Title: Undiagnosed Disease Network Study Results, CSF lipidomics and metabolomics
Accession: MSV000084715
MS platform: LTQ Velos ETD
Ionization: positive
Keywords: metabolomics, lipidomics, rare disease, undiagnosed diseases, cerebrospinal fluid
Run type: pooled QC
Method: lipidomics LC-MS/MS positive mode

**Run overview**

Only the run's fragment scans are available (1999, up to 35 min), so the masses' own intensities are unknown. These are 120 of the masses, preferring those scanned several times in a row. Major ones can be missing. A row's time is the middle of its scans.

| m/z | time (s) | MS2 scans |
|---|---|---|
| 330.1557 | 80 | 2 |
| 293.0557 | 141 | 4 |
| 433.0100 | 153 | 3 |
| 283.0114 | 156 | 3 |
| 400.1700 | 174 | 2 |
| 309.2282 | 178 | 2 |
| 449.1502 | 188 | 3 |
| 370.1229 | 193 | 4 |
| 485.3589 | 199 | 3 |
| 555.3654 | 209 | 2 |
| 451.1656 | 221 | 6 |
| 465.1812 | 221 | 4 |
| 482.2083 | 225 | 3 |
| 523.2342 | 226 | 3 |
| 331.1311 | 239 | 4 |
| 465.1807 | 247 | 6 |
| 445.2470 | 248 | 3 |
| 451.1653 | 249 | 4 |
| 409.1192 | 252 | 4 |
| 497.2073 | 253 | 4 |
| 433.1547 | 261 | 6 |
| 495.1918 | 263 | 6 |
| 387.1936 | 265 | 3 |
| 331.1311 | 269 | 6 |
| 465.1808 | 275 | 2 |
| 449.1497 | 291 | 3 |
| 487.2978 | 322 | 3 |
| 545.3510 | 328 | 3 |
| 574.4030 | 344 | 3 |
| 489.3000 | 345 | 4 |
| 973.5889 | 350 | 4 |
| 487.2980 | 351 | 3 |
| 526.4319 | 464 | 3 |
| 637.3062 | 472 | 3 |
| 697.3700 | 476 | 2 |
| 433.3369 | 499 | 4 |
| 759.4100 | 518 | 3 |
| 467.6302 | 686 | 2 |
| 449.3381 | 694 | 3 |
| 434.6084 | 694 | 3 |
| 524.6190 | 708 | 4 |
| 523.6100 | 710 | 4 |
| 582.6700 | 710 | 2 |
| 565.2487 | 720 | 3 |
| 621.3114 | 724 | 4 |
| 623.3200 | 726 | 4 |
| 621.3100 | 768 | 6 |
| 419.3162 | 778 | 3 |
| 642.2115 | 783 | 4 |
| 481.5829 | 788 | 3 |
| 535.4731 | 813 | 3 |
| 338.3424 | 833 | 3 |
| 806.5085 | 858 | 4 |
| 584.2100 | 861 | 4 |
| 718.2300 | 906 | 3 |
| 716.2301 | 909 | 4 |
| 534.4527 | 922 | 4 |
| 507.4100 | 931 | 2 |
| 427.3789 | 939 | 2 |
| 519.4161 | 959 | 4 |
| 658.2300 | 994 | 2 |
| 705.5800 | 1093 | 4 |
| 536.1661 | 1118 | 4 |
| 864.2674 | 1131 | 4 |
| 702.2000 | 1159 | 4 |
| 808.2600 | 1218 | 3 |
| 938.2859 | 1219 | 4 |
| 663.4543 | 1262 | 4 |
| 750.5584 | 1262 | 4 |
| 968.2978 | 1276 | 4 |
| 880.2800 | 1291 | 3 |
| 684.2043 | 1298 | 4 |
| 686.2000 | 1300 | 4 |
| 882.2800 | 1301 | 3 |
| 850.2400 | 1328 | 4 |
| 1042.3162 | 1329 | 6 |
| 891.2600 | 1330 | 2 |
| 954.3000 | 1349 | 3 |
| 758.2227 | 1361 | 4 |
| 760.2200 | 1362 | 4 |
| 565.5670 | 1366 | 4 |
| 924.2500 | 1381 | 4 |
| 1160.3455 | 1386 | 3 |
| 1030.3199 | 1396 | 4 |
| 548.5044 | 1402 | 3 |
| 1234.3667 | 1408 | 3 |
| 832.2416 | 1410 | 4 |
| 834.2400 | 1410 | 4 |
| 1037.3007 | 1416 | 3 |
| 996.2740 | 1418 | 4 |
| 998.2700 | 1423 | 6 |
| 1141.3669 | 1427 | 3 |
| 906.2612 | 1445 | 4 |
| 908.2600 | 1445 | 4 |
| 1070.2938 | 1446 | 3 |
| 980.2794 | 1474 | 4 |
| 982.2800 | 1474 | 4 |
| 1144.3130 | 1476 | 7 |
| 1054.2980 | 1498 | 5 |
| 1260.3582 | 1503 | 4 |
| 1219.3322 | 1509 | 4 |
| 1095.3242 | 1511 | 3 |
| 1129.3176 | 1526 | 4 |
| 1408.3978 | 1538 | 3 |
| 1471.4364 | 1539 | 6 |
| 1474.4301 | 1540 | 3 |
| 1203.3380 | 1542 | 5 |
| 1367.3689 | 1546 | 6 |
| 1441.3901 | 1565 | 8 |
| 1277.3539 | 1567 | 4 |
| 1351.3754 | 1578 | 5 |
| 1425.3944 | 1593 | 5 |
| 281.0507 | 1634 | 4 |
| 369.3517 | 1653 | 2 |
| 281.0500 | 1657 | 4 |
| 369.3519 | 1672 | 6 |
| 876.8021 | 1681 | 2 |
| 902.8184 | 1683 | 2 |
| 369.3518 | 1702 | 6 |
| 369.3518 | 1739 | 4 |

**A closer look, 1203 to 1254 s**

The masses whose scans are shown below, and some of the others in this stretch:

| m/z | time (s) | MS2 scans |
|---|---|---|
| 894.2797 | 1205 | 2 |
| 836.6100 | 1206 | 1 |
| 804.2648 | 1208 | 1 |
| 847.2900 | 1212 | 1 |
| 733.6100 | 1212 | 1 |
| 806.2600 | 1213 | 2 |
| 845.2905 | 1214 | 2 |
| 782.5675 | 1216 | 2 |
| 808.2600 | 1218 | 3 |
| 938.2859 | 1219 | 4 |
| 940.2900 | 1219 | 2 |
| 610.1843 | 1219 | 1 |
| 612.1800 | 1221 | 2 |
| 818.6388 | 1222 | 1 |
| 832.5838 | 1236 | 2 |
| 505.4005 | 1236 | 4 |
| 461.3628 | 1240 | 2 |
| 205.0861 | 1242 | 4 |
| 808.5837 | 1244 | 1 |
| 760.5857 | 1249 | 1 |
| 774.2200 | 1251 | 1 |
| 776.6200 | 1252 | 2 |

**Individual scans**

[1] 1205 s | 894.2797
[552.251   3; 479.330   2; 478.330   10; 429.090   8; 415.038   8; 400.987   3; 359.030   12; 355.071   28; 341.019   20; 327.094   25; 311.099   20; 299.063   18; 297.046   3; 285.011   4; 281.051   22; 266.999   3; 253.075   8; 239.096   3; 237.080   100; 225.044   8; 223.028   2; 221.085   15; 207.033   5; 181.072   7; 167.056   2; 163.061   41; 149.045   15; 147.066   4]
Fragments with one fitting formula: 163.061 C6H11O5+, 149.045 C5H9O5+. Commonly read as 163.061 (hexose oxonium), though other structures fit.

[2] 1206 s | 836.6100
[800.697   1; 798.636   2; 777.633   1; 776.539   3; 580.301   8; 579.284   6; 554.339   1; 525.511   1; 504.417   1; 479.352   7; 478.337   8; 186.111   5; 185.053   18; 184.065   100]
Ion formula probably C44H86NO13+. This scan alone may not settle the call.

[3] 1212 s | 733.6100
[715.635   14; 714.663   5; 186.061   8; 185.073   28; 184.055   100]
Ion formula probably C42H86O7P+. This scan alone may not settle the call. Some main peaks are unassigned, so the spectrum may be mixed.

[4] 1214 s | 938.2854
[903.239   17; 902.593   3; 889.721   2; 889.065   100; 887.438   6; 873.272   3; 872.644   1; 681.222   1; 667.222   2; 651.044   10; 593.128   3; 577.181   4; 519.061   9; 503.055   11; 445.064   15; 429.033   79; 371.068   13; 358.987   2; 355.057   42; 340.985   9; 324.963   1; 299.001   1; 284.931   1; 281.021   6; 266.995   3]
Likely siloxane background ion. This scan alone may not settle the call. Confidence 0.93.

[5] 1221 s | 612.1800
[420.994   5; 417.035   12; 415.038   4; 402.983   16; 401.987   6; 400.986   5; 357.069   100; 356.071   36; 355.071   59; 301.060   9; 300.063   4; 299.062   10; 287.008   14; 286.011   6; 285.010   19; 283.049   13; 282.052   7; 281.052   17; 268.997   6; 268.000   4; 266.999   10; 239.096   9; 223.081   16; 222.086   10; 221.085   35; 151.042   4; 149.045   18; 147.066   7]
Fragments with one fitting formula: 149.045 C5H9O5+, 147.066 C6H11O4+.

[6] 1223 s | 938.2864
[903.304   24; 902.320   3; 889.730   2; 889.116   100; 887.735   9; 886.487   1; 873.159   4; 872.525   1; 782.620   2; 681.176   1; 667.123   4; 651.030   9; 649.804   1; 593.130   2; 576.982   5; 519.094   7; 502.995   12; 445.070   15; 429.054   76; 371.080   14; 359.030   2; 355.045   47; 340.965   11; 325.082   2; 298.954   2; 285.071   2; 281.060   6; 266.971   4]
Likely siloxane background ion. This scan alone may not settle the call. Confidence 0.93.

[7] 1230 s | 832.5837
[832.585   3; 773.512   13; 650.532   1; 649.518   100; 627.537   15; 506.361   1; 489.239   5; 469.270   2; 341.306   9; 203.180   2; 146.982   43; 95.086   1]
Tentatively the lipid PC 38:4 (C46H84NO8P, [M+Na]+). Confidence 0.50.
Annotated peaks: 832.585: precursor; 773.512: C43H75NaO8P+; 627.537: C41H71O4+; 489.239: C25H39NaO6P+; 341.306: C21H41O3+; 146.982: C2H5NaO4P+

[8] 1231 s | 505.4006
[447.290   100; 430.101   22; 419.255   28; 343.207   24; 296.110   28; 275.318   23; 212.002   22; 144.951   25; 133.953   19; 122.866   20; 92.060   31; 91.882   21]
Ion formula probably C30H53N2O4+. This scan alone may not settle the call.

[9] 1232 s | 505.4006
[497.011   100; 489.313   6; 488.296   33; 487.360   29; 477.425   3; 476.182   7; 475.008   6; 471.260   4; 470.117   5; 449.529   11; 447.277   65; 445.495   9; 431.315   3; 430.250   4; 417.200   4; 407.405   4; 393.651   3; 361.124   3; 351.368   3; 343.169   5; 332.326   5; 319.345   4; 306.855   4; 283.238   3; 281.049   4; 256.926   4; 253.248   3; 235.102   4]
Ion formula probably C30H53N2O4+. This scan alone may not settle the call. Some main peaks are unassigned, so the spectrum may be mixed.

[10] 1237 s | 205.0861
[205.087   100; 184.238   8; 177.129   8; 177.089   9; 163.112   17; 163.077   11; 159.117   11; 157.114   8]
Ion formula C12H13O3+; adduct and structure open. This scan alone may not settle the call.

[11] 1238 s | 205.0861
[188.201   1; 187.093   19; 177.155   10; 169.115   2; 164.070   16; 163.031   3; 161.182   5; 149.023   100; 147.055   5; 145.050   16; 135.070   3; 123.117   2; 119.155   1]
Likely formula C12H12O3 ([M+H]+, ion C12H13O3+). Confidence 0.86.
Annotated peaks: 149.023: C8H5O3+

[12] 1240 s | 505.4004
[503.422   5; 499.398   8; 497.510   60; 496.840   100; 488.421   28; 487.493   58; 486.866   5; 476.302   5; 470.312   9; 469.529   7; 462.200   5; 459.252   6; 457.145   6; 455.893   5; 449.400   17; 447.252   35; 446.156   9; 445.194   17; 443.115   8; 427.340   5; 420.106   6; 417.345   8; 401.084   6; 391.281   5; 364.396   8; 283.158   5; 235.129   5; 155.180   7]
Ion formula probably C30H53N2O4+. This scan alone may not settle the call. Some main peaks are unassigned, so the spectrum may be mixed.

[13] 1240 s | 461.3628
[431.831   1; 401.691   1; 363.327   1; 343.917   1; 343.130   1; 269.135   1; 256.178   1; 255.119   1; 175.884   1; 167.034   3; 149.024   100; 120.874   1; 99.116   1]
Likely formula C29H48O4 ([M+H]+, ion C29H49O4+). Confidence 0.97. Class: Benzene and substituted derivatives.
Candidates for C29H48O4 [M+H]+, with the chance of each: 1-O-decyl 2-O-undecyl benzene-1,2-dicarboxylate, CCCCCCCCCCCOC(=O)c1ccccc1C(=O)OCCCCCCCCCC, p=25%; CCCCCCCCCCCCCCOC(=O)c1ccccc1C(=O)OC(C(C)C)C(C)C, p=4%; 2-O-heptan-2-yl 1-O-tetradecyl benzene-1,2-dicarboxylate, CCCCCCCCCCCCCCOC(=O)c1ccccc1C(=O)OC(C)CCCCC, p=3%; 1-O-decyl 2-O-(9-methyldecyl) benzene-1,2-dicarboxylate, CCCCCCCCCCOC(=O)c1ccccc1C(=O)OCCCCCCCCC(C)C, p=3%; not listed, p=65%
Annotated peaks: 149.024: C8H5O3+

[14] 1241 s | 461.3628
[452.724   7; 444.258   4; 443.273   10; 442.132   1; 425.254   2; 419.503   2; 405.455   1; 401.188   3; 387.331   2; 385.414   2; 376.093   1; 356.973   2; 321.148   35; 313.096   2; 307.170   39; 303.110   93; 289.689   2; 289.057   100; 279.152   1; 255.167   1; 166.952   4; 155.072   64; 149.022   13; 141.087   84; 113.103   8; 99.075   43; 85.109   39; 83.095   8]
Ion formula C29H49O4+; adduct and structure open. This scan alone may not settle the call. Some main peaks are unassigned, so the spectrum may be mixed.

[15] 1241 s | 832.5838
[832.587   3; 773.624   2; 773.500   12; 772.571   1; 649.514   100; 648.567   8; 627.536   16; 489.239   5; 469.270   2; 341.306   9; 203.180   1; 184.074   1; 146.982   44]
Tentatively the lipid PC 38:4 (C46H84NO8P, [M+Na]+). Confidence 0.50.
Annotated peaks: 832.587: precursor; 627.536: C41H71O4+; 489.239: C25H39NaO6P+; 341.306: C21H41O3+; 146.982: C2H5NaO4P+

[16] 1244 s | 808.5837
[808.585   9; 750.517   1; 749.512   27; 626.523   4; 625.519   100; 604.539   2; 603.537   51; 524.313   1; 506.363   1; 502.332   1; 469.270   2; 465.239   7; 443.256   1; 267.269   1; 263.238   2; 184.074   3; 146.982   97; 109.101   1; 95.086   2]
Ion formula C44H84NNaO8P+; adduct and structure open. Confidence 0.95. Class: Glycerophospholipids.
Annotated peaks: 808.585: precursor; 749.512: C41H75NaO8P+; 603.537: C39H71O4+; 465.239: C23H39NaO6P+; 146.982: C2H5NaO4P+

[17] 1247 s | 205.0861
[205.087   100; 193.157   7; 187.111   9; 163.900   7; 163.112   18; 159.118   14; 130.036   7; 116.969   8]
Ion formula probably C12H13O3+. This scan alone may not settle the call.

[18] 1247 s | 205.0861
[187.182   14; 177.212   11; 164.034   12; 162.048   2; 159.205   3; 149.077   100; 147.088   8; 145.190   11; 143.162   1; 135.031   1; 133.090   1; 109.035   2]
Ion formula probably C12H13O3+. Some main peaks are unassigned, so the spectrum may be mixed.

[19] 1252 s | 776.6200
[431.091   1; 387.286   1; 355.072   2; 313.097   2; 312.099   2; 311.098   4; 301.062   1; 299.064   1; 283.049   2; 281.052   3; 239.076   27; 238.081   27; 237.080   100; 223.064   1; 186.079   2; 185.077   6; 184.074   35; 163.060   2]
Ion formula probably C43H87NO8P+. This scan alone may not settle the call.

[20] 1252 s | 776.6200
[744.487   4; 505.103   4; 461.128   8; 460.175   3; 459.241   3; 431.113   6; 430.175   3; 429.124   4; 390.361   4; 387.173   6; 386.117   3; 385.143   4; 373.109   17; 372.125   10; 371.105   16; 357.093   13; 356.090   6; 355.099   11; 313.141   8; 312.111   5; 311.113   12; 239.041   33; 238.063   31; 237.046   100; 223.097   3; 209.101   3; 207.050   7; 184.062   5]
Ion formula probably C43H87NO8P+. This scan alone may not settle the call.

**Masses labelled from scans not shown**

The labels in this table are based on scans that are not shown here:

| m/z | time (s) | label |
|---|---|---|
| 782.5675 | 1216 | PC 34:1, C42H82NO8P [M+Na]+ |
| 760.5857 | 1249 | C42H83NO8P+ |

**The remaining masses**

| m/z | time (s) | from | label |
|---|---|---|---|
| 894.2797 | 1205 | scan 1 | no label |
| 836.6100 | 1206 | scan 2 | tentatively C44H86NO13+ |
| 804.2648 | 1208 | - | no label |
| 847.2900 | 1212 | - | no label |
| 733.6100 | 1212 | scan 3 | tentatively C42H86O7P+ (the spectrum may be mixed) |
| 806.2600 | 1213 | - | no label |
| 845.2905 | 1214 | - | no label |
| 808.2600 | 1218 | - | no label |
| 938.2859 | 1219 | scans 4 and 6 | probably a siloxane background ion |
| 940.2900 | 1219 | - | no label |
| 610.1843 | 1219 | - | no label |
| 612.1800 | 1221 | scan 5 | no label |
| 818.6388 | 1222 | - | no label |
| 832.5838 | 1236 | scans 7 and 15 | tentatively PC 38:4, C46H84NO8P [M+Na]+ |
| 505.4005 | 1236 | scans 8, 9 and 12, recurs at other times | tentatively C30H53N2O4+ (perhaps background, or a peak's tail) |
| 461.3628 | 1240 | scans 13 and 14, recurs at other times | probably C29H48O4 [M+H]+ (perhaps background, or a peak's tail) |
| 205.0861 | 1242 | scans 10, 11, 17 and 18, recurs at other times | probably C12H12O3 [M+H]+ (perhaps background, or a peak's tail) |
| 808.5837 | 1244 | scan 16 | C44H84NNaO8P+ |
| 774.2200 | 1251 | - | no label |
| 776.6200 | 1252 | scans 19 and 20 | tentatively C43H87NO8P+ |